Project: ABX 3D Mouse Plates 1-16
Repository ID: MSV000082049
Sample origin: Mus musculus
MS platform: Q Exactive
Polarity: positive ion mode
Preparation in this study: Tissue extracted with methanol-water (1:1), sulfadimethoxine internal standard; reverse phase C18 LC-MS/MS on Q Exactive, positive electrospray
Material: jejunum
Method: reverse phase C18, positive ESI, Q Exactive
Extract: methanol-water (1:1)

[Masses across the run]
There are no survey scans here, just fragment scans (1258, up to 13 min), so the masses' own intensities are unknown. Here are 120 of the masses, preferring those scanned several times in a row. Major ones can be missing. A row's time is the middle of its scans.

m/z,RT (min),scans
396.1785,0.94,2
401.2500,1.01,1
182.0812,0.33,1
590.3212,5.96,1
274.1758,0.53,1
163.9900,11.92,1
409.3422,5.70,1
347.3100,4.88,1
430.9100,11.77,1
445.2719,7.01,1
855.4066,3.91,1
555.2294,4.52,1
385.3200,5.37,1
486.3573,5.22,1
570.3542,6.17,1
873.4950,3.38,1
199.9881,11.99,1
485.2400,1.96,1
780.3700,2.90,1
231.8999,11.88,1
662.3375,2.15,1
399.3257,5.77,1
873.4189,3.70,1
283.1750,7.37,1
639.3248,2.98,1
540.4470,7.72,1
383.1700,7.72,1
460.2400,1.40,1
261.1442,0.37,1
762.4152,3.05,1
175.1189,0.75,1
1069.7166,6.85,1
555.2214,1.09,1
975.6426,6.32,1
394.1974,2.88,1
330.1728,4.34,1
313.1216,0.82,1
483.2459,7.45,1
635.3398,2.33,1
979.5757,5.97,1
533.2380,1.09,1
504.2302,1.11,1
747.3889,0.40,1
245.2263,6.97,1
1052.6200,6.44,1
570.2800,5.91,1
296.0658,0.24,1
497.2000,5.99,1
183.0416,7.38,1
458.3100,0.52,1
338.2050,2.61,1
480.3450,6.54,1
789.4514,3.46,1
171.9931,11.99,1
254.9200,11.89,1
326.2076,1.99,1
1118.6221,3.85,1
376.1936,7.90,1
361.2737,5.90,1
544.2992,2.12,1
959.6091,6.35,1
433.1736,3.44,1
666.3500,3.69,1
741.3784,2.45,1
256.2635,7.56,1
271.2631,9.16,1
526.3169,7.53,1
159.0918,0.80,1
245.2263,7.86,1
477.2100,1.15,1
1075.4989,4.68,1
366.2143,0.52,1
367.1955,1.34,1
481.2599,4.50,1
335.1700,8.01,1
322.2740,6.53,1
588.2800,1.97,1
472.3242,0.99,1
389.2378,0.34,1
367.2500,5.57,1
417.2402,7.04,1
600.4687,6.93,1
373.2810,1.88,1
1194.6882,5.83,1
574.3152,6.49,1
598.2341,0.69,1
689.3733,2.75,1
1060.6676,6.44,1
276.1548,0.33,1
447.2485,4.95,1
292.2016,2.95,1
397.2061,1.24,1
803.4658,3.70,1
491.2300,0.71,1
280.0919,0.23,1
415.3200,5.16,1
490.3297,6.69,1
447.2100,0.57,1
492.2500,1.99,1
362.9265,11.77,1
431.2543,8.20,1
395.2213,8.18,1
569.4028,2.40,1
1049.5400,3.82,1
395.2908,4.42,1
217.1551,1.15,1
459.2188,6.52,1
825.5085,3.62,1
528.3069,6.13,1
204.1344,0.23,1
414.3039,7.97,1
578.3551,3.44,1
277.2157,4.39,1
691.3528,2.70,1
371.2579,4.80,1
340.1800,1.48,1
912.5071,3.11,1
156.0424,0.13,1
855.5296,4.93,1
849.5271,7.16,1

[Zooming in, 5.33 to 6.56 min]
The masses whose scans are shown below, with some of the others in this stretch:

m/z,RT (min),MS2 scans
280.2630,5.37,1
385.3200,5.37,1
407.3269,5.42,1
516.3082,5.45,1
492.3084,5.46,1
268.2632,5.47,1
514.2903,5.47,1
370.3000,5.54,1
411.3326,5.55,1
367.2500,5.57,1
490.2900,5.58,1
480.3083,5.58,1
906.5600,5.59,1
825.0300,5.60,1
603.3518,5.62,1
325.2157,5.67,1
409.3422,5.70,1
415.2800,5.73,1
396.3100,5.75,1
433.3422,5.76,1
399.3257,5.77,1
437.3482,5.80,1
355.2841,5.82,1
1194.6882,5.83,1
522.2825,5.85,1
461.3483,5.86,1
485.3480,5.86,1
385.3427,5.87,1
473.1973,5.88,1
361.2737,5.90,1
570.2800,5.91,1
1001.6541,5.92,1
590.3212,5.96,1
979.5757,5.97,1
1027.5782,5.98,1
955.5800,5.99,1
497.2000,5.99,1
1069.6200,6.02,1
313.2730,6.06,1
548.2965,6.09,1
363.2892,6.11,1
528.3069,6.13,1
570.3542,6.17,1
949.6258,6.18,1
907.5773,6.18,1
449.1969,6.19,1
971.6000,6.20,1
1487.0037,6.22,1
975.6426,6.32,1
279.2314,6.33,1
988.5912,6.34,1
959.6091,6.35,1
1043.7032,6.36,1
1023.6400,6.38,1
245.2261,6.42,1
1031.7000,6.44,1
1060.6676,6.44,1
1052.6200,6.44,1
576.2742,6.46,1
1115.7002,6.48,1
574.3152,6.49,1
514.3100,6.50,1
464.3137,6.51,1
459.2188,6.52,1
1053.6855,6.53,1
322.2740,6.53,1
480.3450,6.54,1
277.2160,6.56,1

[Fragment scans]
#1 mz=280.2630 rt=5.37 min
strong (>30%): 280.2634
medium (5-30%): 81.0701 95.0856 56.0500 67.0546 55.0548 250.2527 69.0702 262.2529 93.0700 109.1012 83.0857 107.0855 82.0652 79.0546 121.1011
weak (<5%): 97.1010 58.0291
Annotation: Composition C18H34NO+; not identified further.
Peaks:
55.0548: C4H7+
56.0500: C3H6N+
58.0291: C2H4NO+
67.0546: C5H7+
69.0702: C5H9+
79.0546: C6H7+
81.0701: C6H9+ loss of C12H25NO
82.0652: C5H8N+ loss of C13H26O
83.0857: C6H11+ loss of C12H23NO
93.0700: C7H9+ loss of C11H25NO
95.0856: C7H11+ loss of C11H23NO
97.1010: C7H13+ loss of C11H21NO
107.0855: C8H11+ loss of C10H23NO
109.1012: C8H13+ loss of C10H21NO
121.1011: C9H13+ loss of C9H21NO
250.2527: C17H32N+ loss of CH2O
262.2529: C18H32N+ loss of H2O
280.2634: C18H34NO+ precursor

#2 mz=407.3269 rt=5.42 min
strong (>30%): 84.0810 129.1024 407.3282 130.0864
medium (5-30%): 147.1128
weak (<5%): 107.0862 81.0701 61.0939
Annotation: Ion C24H43N2O3+, likely [M+H]+ of C24H42N2O3; structure open.
Peaks:
84.0810: C5H10N+
130.0864: C6H12NO2+
147.1128: C6H15N2O2+
407.3282: C24H43N2O3+ precursor

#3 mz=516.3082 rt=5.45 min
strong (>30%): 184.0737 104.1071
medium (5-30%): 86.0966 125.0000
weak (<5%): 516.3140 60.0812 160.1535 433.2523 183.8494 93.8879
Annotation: Fragments are those of a lysophosphatidylcholine. Mass fits LPC 18:4, C26H46NO7P, as [M+H]+. Double-bond position and branching are not determined.
Peaks:
60.0812: C3H10N+
86.0966: C5H12N+
104.1071: C5H14NO+
125.0000: C2H6O4P+
184.0737: C5H15NO4P+
516.3140: C26H47NO7P+ precursor

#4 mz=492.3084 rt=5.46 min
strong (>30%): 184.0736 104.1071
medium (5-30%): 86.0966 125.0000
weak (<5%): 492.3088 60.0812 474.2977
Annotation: lysophosphatidylcholine; LPC 16:2; C24H46NO7P; [M+H]+. The chain is known only by its carbons and double bonds.
Peaks:
60.0812: C3H10N+
86.0966: C5H12N+
104.1071: C5H14NO+
125.0000: C2H6O4P+
184.0736: C5H15NO4P+
492.3088: C24H47NO7P+ precursor

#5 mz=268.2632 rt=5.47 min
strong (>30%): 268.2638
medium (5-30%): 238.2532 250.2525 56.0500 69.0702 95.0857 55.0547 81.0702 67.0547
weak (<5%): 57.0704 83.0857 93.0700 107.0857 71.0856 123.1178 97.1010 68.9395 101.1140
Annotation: Composition C17H34NO+; not identified further.
Peaks:
55.0547: C4H7+
56.0500: C3H6N+
57.0704: C4H9+
67.0547: C5H7+
69.0702: C5H9+ loss of C12H25NO
71.0856: C5H11+ loss of C12H23NO
81.0702: C6H9+ loss of C11H25NO
83.0857: C6H11+ loss of C11H23NO
93.0700: C7H9+
95.0857: C7H11+ loss of C10H23NO
97.1010: C7H13+ loss of C10H21NO
107.0857: C8H11+
123.1178: C9H15+ loss of C8H19NO
238.2532: C16H32N+ loss of CH2O
250.2525: C17H32N+ loss of H2O
268.2638: C17H34NO+ precursor

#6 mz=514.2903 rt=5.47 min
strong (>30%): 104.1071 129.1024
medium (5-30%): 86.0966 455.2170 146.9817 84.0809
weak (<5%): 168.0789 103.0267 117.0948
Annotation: Comes out with scan 4, and the two masses fit one molecule, C24H46NO7P, as [M+H]+ there and [M+Na]+ here. [M+Na]+ of LPC 16:2, C24H46NO7P.
Peaks:
84.0809: C5H10N+
86.0966: C5H12N+
104.1071: C5H14NO+
146.9817: C2H5NaO4P+
455.2170: C21H37NaO7P+ loss of C3H9N

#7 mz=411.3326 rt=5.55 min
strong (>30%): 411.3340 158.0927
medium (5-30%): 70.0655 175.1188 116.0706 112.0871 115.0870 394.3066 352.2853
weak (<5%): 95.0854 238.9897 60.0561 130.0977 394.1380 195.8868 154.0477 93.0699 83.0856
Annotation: Tentative: FA 16:1 amide of arginine (C22H42N4O3, [M+H]+). Double-bond position and branching are not determined. Compound class: N-acyl amide.
Peaks:
70.0655: C4H8N+
83.0856: C6H11+
93.0699: C7H9+
95.0854: C7H11+
112.0871: C5H10N3+
115.0870: C5H11N2O+
116.0706: C5H10NO2+
130.0977: C5H12N3O+
158.0927: C6H12N3O2+
175.1188: C6H15N4O2+
352.2853: C21H38NO3+ loss of CH5N3
394.3066: C22H40N3O3+ loss of NH3
411.3340: C22H43N4O3+ precursor

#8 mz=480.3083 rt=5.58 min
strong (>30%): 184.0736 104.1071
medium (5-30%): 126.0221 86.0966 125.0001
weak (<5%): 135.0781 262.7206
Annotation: Lipid: LPC 15:1 (C23H46NO7P, [M+H]+).
Peaks:
86.0966: C5H12N+
104.1071: C5H14NO+
125.0001: C2H6O4P+
184.0736: C5H15NO4P+

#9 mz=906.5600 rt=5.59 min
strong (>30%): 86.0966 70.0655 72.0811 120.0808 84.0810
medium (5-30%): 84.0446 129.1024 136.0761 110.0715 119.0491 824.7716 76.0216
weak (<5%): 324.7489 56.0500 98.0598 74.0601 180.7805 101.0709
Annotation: By mass alone: 136.0761 C8H10NO+, 120.0808 C8H10N+, 110.0715 C5H8N3+, 86.0966 C5H12N+, 84.0810 C5H10N+, 84.0446 C4H6NO+, 72.0811 C4H10N+, 70.0655 C4H8N+. Possible markers: 136.0761 (tyrosine immonium), 120.0808 (phenylalanine immonium), 110.0715 (histidine immonium).

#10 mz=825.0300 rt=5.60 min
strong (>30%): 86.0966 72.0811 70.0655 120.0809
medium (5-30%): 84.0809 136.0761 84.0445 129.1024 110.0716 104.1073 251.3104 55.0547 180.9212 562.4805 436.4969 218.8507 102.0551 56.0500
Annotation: By mass alone: 136.0761 C8H10NO+, 120.0809 C8H10N+, 104.1073 C5H14NO+, 102.0551 C4H8NO2+, 86.0966 C5H12N+, 84.0809 C5H10N+, 84.0445 C4H6NO+, 72.0811 C4H10N+, 70.0655 C4H8N+, 56.0500 C3H6N+, 55.0547 C4H7+. Possible markers: 136.0761 (tyrosine immonium), 120.0809 (phenylalanine immonium), 86.0966 (leucine or isoleucine immonium).

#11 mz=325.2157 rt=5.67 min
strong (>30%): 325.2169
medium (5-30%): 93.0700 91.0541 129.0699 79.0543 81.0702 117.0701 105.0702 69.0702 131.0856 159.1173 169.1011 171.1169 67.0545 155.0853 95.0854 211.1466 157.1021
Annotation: Composition C22H29O2+; not identified further.
Peaks:
67.0545: C5H7+
69.0702: C5H9+
79.0543: C6H7+
81.0702: C6H9+
91.0541: C7H7+
93.0700: C7H9+
95.0854: C7H11+
105.0702: C8H9+
117.0701: C9H9+
129.0699: C10H9+ loss of C12H20O2
131.0856: C10H11+ loss of C12H18O2
155.0853: C12H11+ loss of C10H18O2
157.1021: C12H13+ loss of C10H16O2
159.1173: C12H15+ loss of C10H14O2
169.1011: C13H13+ loss of C9H16O2
171.1169: C13H15+ loss of C9H14O2
325.2169: C22H29O2+ precursor

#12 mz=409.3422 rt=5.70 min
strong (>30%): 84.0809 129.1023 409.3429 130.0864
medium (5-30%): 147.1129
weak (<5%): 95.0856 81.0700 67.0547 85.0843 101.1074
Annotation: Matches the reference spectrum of FA 18:2 amide of lysine: C24H44N2O3, ion [M+H]+. (N-acyl amide).
Peaks:
67.0547: C5H7+
81.0700: C6H9+
84.0809: C5H10N+
95.0856: C7H11+
101.1074: C5H13N2+
130.0864: C6H12NO2+
147.1129: C6H15N2O2+
409.3429: C24H45N2O3+ precursor

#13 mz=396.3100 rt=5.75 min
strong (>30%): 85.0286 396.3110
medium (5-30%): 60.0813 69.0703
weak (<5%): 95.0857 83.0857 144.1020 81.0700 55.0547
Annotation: Composition C23H42NO4+; not identified further. Class: Fatty Acyls.
Peaks:
60.0813: C3H10N+
69.0703: C5H9+
83.0857: C6H11+
85.0286: C4H5O2+
95.0857: C7H11+
396.3110: C23H42NO4+ precursor

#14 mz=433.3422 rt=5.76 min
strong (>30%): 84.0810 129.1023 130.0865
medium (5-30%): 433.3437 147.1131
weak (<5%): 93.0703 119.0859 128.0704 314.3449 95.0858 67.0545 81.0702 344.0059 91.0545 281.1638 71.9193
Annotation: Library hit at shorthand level: FA 20:4 amide of lysine | C26H44N2O3 | [M+H]+. Belongs to N-acyl amide.
Peaks:
67.0545: C5H7+
81.0702: C6H9+
84.0810: C5H10N+
91.0545: C7H7+
93.0703: C7H9+
95.0858: C7H11+
119.0859: C9H11+
128.0704: C6H10NO2+
130.0865: C6H12NO2+
147.1131: C6H15N2O2+
433.3437: C26H45N2O3+ precursor

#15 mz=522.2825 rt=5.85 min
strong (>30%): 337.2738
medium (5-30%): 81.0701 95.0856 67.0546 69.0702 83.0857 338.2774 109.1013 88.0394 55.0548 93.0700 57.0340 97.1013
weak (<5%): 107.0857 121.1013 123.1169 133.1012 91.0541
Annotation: Composition C24H45NO9P+; not identified further. Class: Glycerophospholipids.
Peaks:
55.0548: C4H7+
57.0340: C3H5O+
67.0546: C5H7+
69.0702: C5H9+
81.0701: C6H9+
83.0857: C6H11+
88.0394: C3H6NO2+
93.0700: C7H9+
95.0856: C7H11+
97.1013: C7H13+
107.0857: C8H11+
109.1013: C8H13+
121.1013: C9H13+
123.1169: C9H15+
133.1012: C10H13+
337.2738: C21H37O3+ loss of C3H8NO6P

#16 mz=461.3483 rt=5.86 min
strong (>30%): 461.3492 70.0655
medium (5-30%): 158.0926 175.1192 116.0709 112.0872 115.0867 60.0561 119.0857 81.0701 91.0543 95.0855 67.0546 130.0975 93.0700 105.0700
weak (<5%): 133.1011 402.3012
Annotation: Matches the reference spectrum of FA 20:4 amide of arginine: C26H44N4O3, ion [M+H]+.
Peaks:
67.0546: C5H7+
70.0655: C4H8N+
81.0701: C6H9+
91.0543: C7H7+
93.0700: C7H9+
95.0855: C7H11+
105.0700: C8H9+
112.0872: C5H10N3+
115.0867: C5H11N2O+
116.0709: C5H10NO2+
119.0857: C9H11+
130.0975: C5H12N3O+
133.1011: C10H13+
158.0926: C6H12N3O2+
175.1192: C6H15N4O2+
461.3492: C26H45N4O3+ precursor

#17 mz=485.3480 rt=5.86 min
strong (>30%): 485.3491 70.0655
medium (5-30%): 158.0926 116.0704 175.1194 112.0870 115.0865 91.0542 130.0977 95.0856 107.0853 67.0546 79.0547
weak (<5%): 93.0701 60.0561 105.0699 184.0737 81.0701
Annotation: [M+H]+ of FA 22:6 amide of arginine, C28H44N4O3; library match, given at the level the spectrum supports. Double-bond position and branching are not determined.
Peaks:
67.0546: C5H7+
70.0655: C4H8N+
79.0547: C6H7+
81.0701: C6H9+
91.0542: C7H7+
93.0701: C7H9+
95.0856: C7H11+
105.0699: C8H9+
107.0853: C8H11+
112.0870: C5H10N3+
115.0865: C5H11N2O+
116.0704: C5H10NO2+
130.0977: C5H12N3O+
158.0926: C6H12N3O2+
175.1194: C6H15N4O2+
485.3491: C28H45N4O3+ precursor

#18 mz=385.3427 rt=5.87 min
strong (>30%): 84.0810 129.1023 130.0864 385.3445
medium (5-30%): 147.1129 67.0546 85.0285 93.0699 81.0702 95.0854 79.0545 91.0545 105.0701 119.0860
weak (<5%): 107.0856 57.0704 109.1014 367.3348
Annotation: Level 2: Lys-C16:0 | C22H44N2O3 | [M+H]+ | CCCCCCCCCCCCCCCC(=O)NC(CCCCN)C(=O)O Could also be CCCCCCCCCCCCCCCC(=O)NCCCCC(N)C(=O)O.
Peaks:
57.0704: C4H9+
67.0546: C5H7+
81.0702: C6H9+
84.0810: C5H10N+
95.0854: C7H11+
109.1014: C8H13+
130.0864: C6H12NO2+
147.1129: C6H15N2O2+
385.3445: C22H45N2O3+ precursor

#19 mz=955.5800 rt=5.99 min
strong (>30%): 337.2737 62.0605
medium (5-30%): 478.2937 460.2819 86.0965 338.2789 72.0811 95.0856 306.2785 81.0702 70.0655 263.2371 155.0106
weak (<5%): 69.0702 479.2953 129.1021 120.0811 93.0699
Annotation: Composition C46H89N2O14P2+; not identified further. Class: Glycerophospholipids.
Peaks:
62.0605: C2H8NO+
70.0655: C4H8N+
72.0811: C4H10N+
81.0702: C6H9+
86.0965: C5H12N+
95.0856: C7H11+
155.0106: C3H8O5P+
263.2371: C18H31O+
306.2785: C20H36NO+
337.2737: C21H37O3+
460.2819: C23H43NO6P+

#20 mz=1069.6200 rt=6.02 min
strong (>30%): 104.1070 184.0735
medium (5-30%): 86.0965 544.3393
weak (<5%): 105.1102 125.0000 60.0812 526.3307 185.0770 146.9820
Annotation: By mass alone: 104.1070 C5H14NO+, 86.0965 C5H12N+. Possible markers: 104.1070 (choline).

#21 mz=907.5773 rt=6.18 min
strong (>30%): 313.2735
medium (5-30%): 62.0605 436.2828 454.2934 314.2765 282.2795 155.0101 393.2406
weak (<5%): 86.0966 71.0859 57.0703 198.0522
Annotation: Composition C42H89N2O14P2+; not identified further.
Peaks:
62.0605: C2H8NO+
155.0101: C3H8O5P+
282.2795: C18H36NO+
313.2735: C19H37O3+
436.2828: C21H43NO6P+
454.2934: C21H45NO7P+

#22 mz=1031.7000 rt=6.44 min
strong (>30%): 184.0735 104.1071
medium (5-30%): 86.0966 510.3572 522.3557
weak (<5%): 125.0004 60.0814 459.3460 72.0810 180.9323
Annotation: Ion formula probably C49H106N2NaO14P2+. This ion alone may not settle the call.
Peaks:
86.0966: C5H12N+
104.1071: C5H14NO+

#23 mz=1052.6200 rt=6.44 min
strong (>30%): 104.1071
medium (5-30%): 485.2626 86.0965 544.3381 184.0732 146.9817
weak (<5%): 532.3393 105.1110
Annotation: By mass alone: 104.1071 C5H14NO+, 86.0965 C5H12N+. Possible markers: 104.1071 (choline).

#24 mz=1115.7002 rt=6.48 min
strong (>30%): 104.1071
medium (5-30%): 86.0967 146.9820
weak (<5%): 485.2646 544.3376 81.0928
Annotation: By mass alone: 104.1071 C5H14NO+, 86.0967 C5H12N+. Possible markers: 104.1071 (choline), 86.0967 (leucine or isoleucine immonium).

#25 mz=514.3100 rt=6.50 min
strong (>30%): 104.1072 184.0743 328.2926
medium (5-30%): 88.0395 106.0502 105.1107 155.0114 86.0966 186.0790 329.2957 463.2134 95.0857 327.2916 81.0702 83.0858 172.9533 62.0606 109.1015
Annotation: By mass alone: 109.1015 C8H13+, 106.0502 C3H8NO3+, 104.1072 C5H14NO+, 95.0857 C7H11+, 88.0395 C3H6NO2+, 86.0966 C5H12N+, 83.0858 C6H11+, 81.0702 C6H9+, 62.0606 C2H8NO+. Possible markers: 104.1072 (choline).

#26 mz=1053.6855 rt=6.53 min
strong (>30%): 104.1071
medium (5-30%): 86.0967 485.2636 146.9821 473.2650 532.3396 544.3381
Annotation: By mass alone: 104.1071 C5H14NO+, 86.0967 C5H12N+. Possible markers: 104.1071 (choline).

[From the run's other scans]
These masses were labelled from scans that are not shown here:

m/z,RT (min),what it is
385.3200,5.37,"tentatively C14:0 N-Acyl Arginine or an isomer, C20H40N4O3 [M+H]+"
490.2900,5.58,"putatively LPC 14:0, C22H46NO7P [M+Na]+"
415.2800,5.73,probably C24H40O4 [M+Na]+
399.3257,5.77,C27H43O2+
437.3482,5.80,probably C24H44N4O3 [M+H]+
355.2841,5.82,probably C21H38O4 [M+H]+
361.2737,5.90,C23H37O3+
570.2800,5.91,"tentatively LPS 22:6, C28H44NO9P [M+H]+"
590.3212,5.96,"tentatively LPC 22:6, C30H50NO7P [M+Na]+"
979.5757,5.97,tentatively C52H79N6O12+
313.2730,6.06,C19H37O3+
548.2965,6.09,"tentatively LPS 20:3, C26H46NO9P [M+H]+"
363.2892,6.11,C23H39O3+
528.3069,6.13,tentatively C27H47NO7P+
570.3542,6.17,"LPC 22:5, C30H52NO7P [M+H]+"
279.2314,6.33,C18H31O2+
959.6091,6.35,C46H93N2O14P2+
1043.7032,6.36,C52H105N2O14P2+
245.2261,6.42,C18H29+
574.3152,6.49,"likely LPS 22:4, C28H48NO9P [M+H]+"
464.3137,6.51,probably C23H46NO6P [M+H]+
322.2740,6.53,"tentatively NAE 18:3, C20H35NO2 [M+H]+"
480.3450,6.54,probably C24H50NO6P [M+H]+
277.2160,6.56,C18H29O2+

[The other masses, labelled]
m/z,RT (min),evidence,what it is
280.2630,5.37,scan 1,C18H34NO+
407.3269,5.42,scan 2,probably C24H42N2O3 [M+H]+
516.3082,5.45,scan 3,"LPC 18:4, C26H46NO7P [M+H]+"
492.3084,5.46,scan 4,"LPC 16:2, C24H46NO7P [M+H]+"
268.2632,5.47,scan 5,C17H34NO+
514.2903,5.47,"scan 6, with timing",probably [M+Na]+ of the molecule that gives 492.3084 (LPC 16:2)
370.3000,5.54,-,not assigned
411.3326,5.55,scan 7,"tentatively FA 16:1 amide of arginine or an isomer, C22H42N4O3 [M+H]+"
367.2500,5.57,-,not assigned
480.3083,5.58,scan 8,"LPC 15:1, C23H46NO7P [M+H]+"
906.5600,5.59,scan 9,not assigned
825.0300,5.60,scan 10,not assigned
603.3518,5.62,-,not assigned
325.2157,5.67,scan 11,C22H29O2+
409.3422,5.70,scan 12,"putatively FA 18:2 amide of lysine, C24H44N2O3 [M+H]+"
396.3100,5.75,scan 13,C23H42NO4+
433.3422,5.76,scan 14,"putatively FA 20:4 amide of lysine, C26H44N2O3 [M+H]+"
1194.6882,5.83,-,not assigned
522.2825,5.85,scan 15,C24H45NO9P+
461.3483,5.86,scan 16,"putatively FA 20:4 amide of arginine, C26H44N4O3 [M+H]+"
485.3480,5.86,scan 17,"putatively FA 22:6 amide of arginine, C28H44N4O3 [M+H]+"
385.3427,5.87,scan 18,"putatively Lys-C16:0 or an isomer, C22H44N2O3 [M+H]+"
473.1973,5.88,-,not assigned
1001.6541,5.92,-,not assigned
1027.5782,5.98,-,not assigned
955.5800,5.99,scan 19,C46H89N2O14P2+
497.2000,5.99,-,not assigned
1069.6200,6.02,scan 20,not assigned
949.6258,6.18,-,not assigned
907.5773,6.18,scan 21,C42H89N2O14P2+
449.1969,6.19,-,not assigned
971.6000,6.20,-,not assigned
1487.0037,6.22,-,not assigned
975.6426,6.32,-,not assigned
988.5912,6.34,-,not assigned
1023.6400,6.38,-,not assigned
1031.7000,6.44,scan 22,tentatively C49H106N2NaO14P2+
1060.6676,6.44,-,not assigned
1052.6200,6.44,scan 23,not assigned
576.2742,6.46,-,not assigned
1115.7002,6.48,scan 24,not assigned
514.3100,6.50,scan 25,not assigned
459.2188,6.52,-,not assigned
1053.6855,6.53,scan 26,not assigned

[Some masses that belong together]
- At 5.46 min, 2 masses probably come from one molecule, LPC 16:2 (C24H46NO7P): 492.3084 [M+H]+ and 514.2903 [M+Na]+.